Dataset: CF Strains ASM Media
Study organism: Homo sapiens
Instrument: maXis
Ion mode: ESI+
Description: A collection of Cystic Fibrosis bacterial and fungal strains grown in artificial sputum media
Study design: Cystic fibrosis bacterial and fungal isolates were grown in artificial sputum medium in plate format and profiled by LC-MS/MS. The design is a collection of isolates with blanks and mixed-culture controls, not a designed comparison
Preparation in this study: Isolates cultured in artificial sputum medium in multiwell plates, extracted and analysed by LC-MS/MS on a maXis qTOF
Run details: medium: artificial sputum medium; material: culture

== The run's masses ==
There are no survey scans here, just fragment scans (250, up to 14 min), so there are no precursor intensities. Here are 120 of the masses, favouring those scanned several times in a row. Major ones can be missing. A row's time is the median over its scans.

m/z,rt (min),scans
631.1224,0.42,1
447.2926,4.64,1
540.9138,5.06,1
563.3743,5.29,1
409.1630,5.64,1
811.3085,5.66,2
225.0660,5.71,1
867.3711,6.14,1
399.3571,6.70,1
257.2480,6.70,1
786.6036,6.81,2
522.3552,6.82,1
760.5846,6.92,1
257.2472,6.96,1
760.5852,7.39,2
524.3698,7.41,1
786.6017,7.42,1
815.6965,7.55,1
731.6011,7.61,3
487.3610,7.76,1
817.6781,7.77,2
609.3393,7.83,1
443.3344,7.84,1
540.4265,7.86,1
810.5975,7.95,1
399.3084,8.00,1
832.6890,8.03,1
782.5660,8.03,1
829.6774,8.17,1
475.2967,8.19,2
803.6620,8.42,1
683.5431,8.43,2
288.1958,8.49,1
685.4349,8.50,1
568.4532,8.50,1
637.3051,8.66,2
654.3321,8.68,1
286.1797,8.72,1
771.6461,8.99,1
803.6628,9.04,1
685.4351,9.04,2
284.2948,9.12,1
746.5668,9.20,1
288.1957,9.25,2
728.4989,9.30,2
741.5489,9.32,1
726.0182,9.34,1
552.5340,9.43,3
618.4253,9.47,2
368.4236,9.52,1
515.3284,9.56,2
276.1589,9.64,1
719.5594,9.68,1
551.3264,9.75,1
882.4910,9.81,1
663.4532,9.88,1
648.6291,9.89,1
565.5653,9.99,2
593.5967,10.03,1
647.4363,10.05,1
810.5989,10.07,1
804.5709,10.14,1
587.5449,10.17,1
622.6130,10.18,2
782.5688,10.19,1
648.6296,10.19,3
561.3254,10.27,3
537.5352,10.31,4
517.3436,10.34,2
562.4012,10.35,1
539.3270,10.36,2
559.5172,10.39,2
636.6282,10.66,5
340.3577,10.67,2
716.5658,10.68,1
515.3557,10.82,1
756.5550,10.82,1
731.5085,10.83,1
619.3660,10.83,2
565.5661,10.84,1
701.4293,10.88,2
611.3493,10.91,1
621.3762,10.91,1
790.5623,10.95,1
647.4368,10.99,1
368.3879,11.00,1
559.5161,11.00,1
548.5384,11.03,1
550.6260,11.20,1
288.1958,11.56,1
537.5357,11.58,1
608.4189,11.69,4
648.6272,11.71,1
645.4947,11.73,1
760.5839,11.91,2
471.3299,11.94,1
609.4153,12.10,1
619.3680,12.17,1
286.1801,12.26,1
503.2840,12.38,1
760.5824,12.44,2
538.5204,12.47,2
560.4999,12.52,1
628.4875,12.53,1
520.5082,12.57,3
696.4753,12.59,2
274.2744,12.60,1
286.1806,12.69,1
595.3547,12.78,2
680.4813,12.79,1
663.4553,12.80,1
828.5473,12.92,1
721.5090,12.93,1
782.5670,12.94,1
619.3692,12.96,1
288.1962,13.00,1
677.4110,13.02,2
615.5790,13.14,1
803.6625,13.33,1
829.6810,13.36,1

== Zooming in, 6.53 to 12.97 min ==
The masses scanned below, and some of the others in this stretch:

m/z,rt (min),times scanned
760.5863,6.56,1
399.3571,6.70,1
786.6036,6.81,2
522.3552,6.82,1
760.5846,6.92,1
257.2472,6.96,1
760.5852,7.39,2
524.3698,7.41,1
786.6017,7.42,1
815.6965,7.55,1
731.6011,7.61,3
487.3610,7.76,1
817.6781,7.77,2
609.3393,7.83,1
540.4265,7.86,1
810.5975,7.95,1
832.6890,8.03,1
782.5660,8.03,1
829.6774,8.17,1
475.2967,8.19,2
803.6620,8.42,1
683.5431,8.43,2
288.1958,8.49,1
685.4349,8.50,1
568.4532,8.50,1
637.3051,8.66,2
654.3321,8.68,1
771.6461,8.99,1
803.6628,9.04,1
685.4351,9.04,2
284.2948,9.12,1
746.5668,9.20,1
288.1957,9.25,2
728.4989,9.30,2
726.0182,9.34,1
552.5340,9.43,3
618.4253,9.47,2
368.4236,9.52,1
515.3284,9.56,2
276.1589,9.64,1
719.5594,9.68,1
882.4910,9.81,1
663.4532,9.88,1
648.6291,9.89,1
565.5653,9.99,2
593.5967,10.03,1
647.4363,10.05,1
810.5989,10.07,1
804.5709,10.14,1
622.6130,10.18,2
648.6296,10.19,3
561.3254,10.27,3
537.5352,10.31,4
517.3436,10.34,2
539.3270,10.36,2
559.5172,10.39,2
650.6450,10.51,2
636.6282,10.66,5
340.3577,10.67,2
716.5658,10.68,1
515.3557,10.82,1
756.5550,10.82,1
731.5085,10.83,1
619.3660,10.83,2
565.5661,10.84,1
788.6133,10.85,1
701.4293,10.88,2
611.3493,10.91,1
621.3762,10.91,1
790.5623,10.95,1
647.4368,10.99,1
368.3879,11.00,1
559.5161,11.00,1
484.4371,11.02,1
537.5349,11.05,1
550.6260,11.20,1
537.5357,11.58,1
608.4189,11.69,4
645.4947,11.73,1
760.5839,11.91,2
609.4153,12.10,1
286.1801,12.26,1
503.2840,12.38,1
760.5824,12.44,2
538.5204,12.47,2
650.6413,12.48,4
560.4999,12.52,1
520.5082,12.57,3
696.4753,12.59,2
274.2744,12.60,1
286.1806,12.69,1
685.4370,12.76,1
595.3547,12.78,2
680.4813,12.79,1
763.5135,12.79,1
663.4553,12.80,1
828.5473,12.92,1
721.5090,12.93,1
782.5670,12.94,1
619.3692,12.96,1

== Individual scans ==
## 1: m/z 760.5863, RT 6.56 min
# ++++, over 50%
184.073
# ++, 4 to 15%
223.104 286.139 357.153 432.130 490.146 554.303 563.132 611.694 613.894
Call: phosphatidylcholine; PC 34:1; C42H82NO8P; [M+H]+. Sum composition; the individual chains are not resolved.
Peak assignments:
184.073: C5H15NO4P+
286.139: C10H25NO6P+

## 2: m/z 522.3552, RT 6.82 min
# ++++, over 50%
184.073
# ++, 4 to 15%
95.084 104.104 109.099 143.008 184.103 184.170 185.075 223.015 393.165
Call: Ion formula C26H53NO7P+; adduct and structure open.
Peak assignments:
95.084: C7H11+
184.073: C5H15NO4P+
184.170: C11H22NO+

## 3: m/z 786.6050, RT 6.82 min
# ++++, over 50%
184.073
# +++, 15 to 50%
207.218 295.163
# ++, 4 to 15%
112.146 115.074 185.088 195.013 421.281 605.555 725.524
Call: [M+H]+ of PC 36:2, C44H84NO8P (rule-based lipid annotation).
Peak assignments:
184.073: C5H15NO4P+

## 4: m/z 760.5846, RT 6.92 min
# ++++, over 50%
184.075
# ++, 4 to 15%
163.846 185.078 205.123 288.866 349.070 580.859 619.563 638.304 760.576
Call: Ion formula C42H83NO8P+; adduct and structure open. Class: Glycerophospholipids.
Peak assignments:
205.123: C13H17O2+
619.563: C40H75O4+
760.576: precursor

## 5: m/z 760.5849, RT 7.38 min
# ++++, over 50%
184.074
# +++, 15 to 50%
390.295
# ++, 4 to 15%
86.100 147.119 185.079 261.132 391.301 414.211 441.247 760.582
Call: Fragments are those of a phosphatidylcholine. Mass fits PC 34:1, C42H82NO8P, as [M+H]+.
Peak assignments:
184.074: C5H15NO4P+
760.582: precursor

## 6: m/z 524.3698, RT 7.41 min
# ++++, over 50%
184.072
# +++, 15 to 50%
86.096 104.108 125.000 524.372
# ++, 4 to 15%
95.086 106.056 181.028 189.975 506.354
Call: Lipid: LPC 18:0 (C26H54NO7P, [M+H]+). The spectrum gives chain length, not branching or attachment site.
Peak assignments:
86.096: C5H12N+
95.086: C7H11+
104.108: C5H14NO+
125.000: C2H6O4P+
184.072: C5H15NO4P+
524.372: precursor

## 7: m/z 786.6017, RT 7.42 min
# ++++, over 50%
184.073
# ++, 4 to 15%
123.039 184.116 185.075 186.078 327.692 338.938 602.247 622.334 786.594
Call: [M+H]+ of PC 36:2, C44H84NO8P (rule-based lipid annotation). Sum composition; the individual chains are not resolved.
Peak assignments:
184.073: C5H15NO4P+
786.594: precursor

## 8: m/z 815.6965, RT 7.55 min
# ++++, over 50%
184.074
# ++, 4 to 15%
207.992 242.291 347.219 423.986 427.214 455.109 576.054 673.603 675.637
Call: Level 3: SM 42:1;O2 | C47H95N2O6P | [M+H]+.
Peak assignments:
184.074: C5H15NO4P+

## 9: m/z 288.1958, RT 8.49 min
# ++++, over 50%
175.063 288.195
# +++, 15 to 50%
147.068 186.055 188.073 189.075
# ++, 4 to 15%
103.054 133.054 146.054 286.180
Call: Ion formula C18H26NO2+; adduct and structure open.
Peak assignments:
103.054: C8H7+
288.195: precursor

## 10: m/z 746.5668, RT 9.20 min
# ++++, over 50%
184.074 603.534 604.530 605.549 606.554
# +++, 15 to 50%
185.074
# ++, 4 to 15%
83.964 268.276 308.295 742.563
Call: Ion formula C41H81NO8P+; adduct and structure open. Class: Glycerophospholipids.
Peak assignments:
184.074: C5H15NO4P+
308.295: C20H38NO+
603.534: C39H71O4+
604.530: C38H70NO4+
605.549: C39H73O4+
606.554: C35H77NO4P+

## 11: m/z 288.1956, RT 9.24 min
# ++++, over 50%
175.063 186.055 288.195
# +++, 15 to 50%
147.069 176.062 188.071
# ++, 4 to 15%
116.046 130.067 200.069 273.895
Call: Ion formula C18H26NO2+; adduct and structure open.
Peak assignments:
188.071: C11H10NO2+
288.195: precursor

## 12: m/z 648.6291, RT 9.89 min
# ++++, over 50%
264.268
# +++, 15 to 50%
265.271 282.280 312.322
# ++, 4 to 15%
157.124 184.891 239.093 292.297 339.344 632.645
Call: Cer 18:1;O2/24:1, C42H81NO3, [M+H]+; ceramide by its class-specific fragments. Double-bond positions are not determined.
Peak assignments:
264.268: C18H34N+
282.280: C18H36NO+

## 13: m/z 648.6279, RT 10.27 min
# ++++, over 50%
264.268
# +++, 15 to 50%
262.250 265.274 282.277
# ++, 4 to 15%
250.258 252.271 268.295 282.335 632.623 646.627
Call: ceramide; Cer 18:1;O2/24:1; C42H81NO3; [M+H]+. Double-bond positions are not determined.
Peak assignments:
252.271: C17H34N+
264.268: C18H34N+
282.277: C18H36NO+

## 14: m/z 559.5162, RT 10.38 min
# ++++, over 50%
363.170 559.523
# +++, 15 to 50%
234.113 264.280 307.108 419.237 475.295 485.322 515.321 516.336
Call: Tentative composition C34H68N2NaO2+. Another ion of the same compound would help confirm this. Much of the strong signal is not assigned to this ion.

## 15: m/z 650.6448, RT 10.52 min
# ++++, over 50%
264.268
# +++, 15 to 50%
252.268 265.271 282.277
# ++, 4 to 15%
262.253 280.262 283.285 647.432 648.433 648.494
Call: Cer 18:1;O2/24:0, C42H83NO3, [M+H]+; ceramide by its class-specific fragments.
Peak assignments:
252.268: C17H34N+
262.253: C18H32N+
264.268: C18H34N+
280.262: C18H34NO+
282.277: C18H36NO+

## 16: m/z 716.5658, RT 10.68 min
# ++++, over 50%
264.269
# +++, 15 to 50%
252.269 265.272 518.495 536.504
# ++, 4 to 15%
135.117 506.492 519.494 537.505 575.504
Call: Likely formula C40H77NO9 ([M+H]+, ion C40H78NO9+).
Peak assignments:
135.117: C10H15+
252.269: C17H34N+
264.269: C18H34N+
506.492: C33H64NO2+
518.495: C34H64NO2+
519.494: C38H63+
536.504: C34H66NO3+
575.504: C37H67O4+

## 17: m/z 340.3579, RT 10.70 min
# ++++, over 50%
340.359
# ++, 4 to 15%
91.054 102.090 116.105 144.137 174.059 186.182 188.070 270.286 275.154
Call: Tentative composition C22H46NO+.

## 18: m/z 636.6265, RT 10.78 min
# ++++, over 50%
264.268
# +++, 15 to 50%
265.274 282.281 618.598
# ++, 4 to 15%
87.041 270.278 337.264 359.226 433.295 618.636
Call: Lipid: Cer 18:1;O2/23:0 (C41H81NO3, [M+H]+).
Peak assignments:
264.268: C18H34N+
270.278: C17H36NO+
282.281: C18H36NO+

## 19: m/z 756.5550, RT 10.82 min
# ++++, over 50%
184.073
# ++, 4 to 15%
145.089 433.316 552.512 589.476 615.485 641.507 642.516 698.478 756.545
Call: Lipid: PC 34:3 (C42H78NO8P, [M+H]+). Only the total of carbons and double bonds is known.
Peak assignments:
184.073: C5H15NO4P+
552.512: C38H66NO+
589.476: C37H66O3P+
698.478: C38H69NO8P+ loss of C4H10

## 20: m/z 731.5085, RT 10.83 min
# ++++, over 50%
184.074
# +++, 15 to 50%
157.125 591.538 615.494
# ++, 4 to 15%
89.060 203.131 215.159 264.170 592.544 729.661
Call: By mass alone: 89.060 C4H9O2+.

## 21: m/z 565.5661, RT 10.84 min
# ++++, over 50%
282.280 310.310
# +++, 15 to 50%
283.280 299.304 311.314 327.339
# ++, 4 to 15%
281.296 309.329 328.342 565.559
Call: [M+H]+ of C36H72N2O2; probably N-[2-(hexadecanoylamino)ethyl]octadecanamide, CCCCCCCCCCCCCCCCCC(=O)NCCNC(=O)CCCCCCCCCCCCCCC or a near isomer. Class: Fatty Acyls.
Peak assignments:
281.296: C18H37N2+
282.280: C18H36NO+
299.304: C18H39N2O+
309.329: C20H41N2+
310.310: C20H40NO+
327.339: C20H43N2O+

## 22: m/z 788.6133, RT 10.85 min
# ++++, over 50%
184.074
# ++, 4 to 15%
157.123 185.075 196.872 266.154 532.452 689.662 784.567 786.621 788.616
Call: Fragments are those of a phosphatidylcholine. Mass fits PC 36:1, C44H86NO8P, as [M+H]+.
Peak assignments:
157.123: C9H17O2+
184.074: C5H15NO4P+
266.154: C18H20NO+
532.452: C30H63NO4P+
788.616: precursor

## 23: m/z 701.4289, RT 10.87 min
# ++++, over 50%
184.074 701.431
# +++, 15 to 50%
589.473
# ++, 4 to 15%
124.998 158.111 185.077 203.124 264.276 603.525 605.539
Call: No annotation.

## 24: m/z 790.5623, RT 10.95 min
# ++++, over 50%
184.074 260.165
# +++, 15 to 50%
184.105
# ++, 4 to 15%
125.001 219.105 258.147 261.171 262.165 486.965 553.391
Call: Tentatively the lipid PC 34:2;O2 (C42H81NO10P, [M]+).
Peak assignments:
125.001: C2H6O4P+
184.074: C5H15NO4P+
258.147: C9H25NO5P+
260.165: C16H22NO2+
262.165: C12H24NO5+

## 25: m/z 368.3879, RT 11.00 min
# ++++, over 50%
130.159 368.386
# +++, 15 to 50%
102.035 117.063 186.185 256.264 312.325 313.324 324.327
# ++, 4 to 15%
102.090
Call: Tentative composition C24H50NO+.

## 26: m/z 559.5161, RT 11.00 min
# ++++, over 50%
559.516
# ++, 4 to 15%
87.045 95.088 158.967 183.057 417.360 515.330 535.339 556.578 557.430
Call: Tentative composition C34H68N2NaO2+. Another ion of the same compound would help confirm this.

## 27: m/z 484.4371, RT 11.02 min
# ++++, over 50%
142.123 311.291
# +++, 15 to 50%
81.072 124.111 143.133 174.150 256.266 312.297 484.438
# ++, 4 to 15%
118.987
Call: Tentative composition C29H58NO4+. A better scan would help confirm this.

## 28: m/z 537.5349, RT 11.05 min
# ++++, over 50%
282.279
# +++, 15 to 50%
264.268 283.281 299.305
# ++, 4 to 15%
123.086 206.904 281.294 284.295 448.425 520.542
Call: Tentative composition C34H69N2O2+.
Chance of each structure for C34H68N2O2 [M+H]+:
N-[2-(hexadecanoylamino)ethyl]hexadecanamide, CCCCCCCCCCCCCCCC(=O)NCCNC(=O)CCCCCCCCCCCCCCC: 20%
2-hexyl-N-[2-(2-hexyldecanoylamino)ethyl]decanamide, CCCCCCCCC(CCCCCC)C(=O)NCCNC(=O)C(CCCCCC)CCCCCCCC: 4%
something else: 76%
Peak assignments:
264.268: C18H34N+
281.294: C18H37N2+
282.279: C18H36NO+
284.295: C18H38NO+
299.305: C18H39N2O+

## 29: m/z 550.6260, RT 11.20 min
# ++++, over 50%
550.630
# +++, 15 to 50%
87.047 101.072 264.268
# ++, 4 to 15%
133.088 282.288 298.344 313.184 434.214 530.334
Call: Tentative composition C38H80N+. A better scan would help confirm this.

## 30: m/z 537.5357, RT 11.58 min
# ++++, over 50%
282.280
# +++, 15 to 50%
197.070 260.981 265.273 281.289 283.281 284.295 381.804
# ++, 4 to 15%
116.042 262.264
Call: Tentative composition C34H69N2O2+. Much of the strong signal is not assigned to this ion.

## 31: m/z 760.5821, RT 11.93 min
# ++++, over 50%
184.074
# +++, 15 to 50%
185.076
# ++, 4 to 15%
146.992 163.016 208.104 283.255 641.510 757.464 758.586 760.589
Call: Probably PC 34:1, C42H82NO8P, as [M+H]+.
Peak assignments:
163.016: C5H8O4P+

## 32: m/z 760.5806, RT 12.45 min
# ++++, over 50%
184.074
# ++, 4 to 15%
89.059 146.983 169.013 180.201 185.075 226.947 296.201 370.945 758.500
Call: Probably PC 34:1, C42H82NO8P, as [M+H]+.
Peak assignments:
146.983: C4H4O4P+
169.013: C7H5O5+
184.074: C5H15NO4P+

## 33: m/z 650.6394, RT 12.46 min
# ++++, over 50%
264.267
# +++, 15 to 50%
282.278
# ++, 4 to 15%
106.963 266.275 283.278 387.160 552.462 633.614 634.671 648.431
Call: Likely formula C42H83NO3 ([M+H]+, ion C42H84NO3+). A better scan would help confirm this.
Peak assignments:
264.267: C18H34N+
282.278: C18H36NO+
633.614: C42H81O3+ loss of NH3

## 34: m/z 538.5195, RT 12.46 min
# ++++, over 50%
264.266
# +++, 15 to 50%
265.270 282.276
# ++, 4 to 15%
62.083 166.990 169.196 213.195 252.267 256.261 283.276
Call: Ion formula C34H68NO3+; adduct and structure open.

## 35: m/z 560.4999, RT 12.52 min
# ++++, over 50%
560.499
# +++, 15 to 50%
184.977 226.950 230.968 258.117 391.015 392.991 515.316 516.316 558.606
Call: Ion formula C34H67NNaO3+; adduct and structure open. Another ion of the same compound would help confirm this. Much of the strong signal is not assigned to this ion.

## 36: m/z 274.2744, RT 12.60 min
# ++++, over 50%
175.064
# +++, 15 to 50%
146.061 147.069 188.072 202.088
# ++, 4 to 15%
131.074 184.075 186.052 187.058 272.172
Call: Tentative composition C16H36NO2+. Much of the strong signal is not assigned to this ion.

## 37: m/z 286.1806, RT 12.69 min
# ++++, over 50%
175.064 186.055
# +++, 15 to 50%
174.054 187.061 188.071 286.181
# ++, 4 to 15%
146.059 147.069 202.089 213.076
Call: Likely formula C18H23NO2 ([M+H]+, ion C18H24NO2+).
Peak assignments:
146.059: C9H8NO+
174.054: C10H8NO2+
186.055: C11H8NO2+
188.071: C11H10NO2+ loss of C7H14
286.181: precursor

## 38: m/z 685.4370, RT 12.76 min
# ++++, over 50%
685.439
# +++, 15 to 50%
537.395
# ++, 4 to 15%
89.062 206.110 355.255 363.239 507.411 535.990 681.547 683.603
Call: Tentative composition C42H63NaO4P+. Another ion of the same compound would help confirm this.

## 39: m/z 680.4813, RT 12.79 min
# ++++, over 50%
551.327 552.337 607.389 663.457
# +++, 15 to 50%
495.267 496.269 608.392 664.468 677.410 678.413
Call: Tentative composition C42H67NO4P+.
Chance of each structure for C42H63O4P [M+NH4]+:
Tris(2,4-di-tert-butylphenyl)phosphate, CC(C)(C)c1ccc(OP(=O)(Oc2ccc(C(C)(C)C)cc2C(C)(C)C)Oc2ccc(C(C)(C)C)cc2C(C)(C)C)c(C(C)(C)C)c1: 43%
something else: 57%
Peak assignments:
495.267: C30H40O4P+
551.327: C34H48O4P+
607.389: C38H56O4P+ loss of C4H11N
663.457: C42H64O4P+ loss of NH3

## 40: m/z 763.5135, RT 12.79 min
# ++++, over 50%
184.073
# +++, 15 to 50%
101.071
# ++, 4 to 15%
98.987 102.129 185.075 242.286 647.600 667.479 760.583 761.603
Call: By mass alone: 102.129 C6H16N+, 101.071 C4H9N2O+.

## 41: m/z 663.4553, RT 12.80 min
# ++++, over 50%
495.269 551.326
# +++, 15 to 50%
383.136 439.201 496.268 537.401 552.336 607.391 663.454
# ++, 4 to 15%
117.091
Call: [M+H]+ of C42H63O4P, probably Tris(2,4-di-tert-butylphenyl)phosphate, CC(C)(C)c1ccc(OP(=O)(Oc2ccc(C(C)(C)C)cc2C(C)(C)C)Oc2ccc(C(C)(C)C)cc2C(C)(C)C)c(C(C)(C)C)c1.
Chance of each structure for C42H63O4P [M+H]+:
Tris(2,4-di-tert-butylphenyl)phosphate, CC(C)(C)c1ccc(OP(=O)(Oc2ccc(C(C)(C)C)cc2C(C)(C)C)Oc2ccc(C(C)(C)C)cc2C(C)(C)C)c(C(C)(C)C)c1: 78%
something else: 22%
Peak assignments:
439.201: C26H32O4P+
495.269: C30H40O4P+
551.326: C34H48O4P+
607.391: C38H56O4P+ loss of C4H8
663.454: precursor

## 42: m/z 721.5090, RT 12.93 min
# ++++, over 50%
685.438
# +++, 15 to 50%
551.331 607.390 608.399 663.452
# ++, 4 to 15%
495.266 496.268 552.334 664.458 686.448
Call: Tentative composition C44H70N2O4P+. Another ion of the same compound would help confirm this.
Peak assignments:
495.266: C30H40O4P+
551.331: C34H48O4P+
607.390: C38H56O4P+
663.452: C42H64O4P+ loss of C2H6N2

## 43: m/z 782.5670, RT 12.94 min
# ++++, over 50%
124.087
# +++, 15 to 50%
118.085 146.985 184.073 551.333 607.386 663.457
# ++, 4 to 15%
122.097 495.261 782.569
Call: Tentatively the lipid PC 34:1 (C42H82NO8P, [M+Na]+). Another ion of the same compound would help confirm this.
Peak assignments:
118.085: C5H12NO2+
122.097: C8H12N+
146.985: C4H4O4P+
782.569: precursor

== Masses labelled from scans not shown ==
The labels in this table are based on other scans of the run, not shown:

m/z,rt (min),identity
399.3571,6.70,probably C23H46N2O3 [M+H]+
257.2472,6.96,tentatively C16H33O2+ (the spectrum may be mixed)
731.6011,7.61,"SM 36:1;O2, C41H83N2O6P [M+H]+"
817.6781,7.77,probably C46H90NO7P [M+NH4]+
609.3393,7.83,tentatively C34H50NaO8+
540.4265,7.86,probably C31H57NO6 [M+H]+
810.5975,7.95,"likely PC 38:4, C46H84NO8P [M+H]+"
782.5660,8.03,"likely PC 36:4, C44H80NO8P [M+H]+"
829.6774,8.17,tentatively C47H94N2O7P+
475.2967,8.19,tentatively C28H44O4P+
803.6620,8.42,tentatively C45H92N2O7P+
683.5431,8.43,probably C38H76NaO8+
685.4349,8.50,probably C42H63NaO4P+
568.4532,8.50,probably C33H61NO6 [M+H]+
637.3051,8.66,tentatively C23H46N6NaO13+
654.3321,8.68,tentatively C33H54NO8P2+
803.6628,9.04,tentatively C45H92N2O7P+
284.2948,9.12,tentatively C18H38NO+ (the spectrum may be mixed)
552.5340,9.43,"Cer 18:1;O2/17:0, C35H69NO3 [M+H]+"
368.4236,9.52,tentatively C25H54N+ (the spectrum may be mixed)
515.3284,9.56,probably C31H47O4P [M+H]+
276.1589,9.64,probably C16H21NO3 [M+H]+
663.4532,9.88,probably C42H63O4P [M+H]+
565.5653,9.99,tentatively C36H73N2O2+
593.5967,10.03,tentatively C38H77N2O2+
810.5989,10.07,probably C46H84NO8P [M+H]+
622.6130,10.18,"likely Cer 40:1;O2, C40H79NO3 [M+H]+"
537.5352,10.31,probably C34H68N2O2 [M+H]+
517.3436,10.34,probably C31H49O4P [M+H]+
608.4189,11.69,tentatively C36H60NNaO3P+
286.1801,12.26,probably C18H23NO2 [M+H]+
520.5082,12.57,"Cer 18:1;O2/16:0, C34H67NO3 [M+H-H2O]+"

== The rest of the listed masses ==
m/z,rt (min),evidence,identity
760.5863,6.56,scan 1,"PC 34:1, C42H82NO8P [M+H]+"
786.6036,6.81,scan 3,"PC 36:2, C44H84NO8P [M+H]+"
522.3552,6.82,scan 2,C26H53NO7P+
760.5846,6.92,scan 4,C42H83NO8P+
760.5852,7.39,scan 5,"PC 34:1, C42H82NO8P [M+H]+"
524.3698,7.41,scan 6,"LPC 18:0, C26H54NO7P [M+H]+"
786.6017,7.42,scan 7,"PC 36:2, C44H84NO8P [M+H]+"
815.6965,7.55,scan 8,"SM 42:1;O2, C47H95N2O6P [M+H]+"
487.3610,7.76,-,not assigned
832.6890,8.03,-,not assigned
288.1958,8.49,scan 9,C18H26NO2+
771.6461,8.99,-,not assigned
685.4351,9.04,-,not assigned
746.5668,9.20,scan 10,C41H81NO8P+
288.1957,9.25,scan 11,C18H26NO2+
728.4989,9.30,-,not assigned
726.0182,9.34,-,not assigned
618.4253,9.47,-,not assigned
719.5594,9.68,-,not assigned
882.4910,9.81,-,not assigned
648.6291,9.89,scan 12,"Cer 18:1;O2/24:1, C42H81NO3 [M+H]+"
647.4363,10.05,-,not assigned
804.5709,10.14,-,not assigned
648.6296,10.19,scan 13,"Cer 18:1;O2/24:1, C42H81NO3 [M+H]+"
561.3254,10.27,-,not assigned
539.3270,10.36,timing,probably [M+Na]+ of the molecule that gives 517.3436 (C31H49O4P)
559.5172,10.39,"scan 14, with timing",probably [M+Na]+ of the molecule that gives 537.5352 (C34H68N2O2)
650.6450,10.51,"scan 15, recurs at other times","Cer 18:1;O2/24:0, C42H83NO3 [M+H]+ (perhaps background, or a peak's tail)"
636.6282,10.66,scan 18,"Cer 18:1;O2/23:0, C41H81NO3 [M+H]+"
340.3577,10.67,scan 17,tentatively C22H46NO+
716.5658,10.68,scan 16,probably C40H77NO9 [M+H]+
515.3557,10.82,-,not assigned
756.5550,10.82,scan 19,"PC 34:3, C42H78NO8P [M+H]+"
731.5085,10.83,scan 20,not assigned
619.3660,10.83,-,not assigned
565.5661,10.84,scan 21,"likely N-[2-(hexadecanoylamino)ethyl]octadecanamide or an isomer, C36H72N2O2 [M+H]+, usually a lab contaminant"
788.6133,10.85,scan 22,"PC 36:1, C44H86NO8P [M+H]+"
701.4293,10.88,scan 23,not assigned
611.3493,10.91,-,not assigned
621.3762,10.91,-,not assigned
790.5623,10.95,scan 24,"tentatively PC 34:2;O2, C42H81NO10P [M]+"
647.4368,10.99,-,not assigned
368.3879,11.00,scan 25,tentatively C24H50NO+
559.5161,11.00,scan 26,tentatively C34H68N2NaO2+
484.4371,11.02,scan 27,tentatively C29H58NO4+
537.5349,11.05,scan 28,tentatively C34H69N2O2+
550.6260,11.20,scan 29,tentatively C38H80N+
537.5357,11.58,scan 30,tentatively C34H69N2O2+ (the spectrum may be mixed)
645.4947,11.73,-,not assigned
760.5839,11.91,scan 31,"likely PC 34:1, C42H82NO8P [M+H]+"
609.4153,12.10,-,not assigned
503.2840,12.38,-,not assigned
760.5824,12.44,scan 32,"likely PC 34:1, C42H82NO8P [M+H]+"
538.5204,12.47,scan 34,probably C34H68NO3+
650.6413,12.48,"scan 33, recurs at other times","probably C42H83NO3 [M+H]+ (perhaps background, or a peak's tail)"
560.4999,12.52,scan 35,probably C34H67NNaO3+ (the spectrum may be mixed)
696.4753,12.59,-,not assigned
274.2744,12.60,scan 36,tentatively C16H36NO2+ (the spectrum may be mixed)
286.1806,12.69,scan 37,probably C18H23NO2 [M+H]+
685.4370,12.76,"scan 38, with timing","probably [M+Na]+ of the molecule that gives 663.4553 (likely Tris(2,4-di-tert-butylphenyl)phosphate), usually a lab contaminant"
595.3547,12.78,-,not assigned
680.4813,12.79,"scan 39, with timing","probably [M+NH4]+ of the molecule that gives 663.4553 (likely Tris(2,4-di-tert-butylphenyl)phosphate), usually a lab contaminant"
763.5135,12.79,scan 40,not assigned
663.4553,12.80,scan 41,"likely Tris(2,4-di-tert-butylphenyl)phosphate, C42H63O4P [M+H]+, usually a lab contaminant"
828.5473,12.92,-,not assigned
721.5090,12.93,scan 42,tentatively C44H70N2O4P+
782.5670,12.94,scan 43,"tentatively PC 34:1, C42H82NO8P [M+Na]+"
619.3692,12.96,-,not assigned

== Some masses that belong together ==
- At 10.31 min, 2 masses probably come from one molecule, C34H68N2O2: 537.5352 [M+H]+ and 559.5172 [M+Na]+.
- At 10.34 min, 2 masses probably come from one molecule, C31H49O4P: 517.3436 [M+H]+ and 539.3270 [M+Na]+.
- At 12.80 min, 3 masses probably come from one molecule, likely Tris(2,4-di-tert-butylphenyl)phosphate (C42H63O4P), usually a lab contaminant: 663.4553 [M+H]+, 685.4370 [M+Na]+ and 680.4813 [M+NH4]+.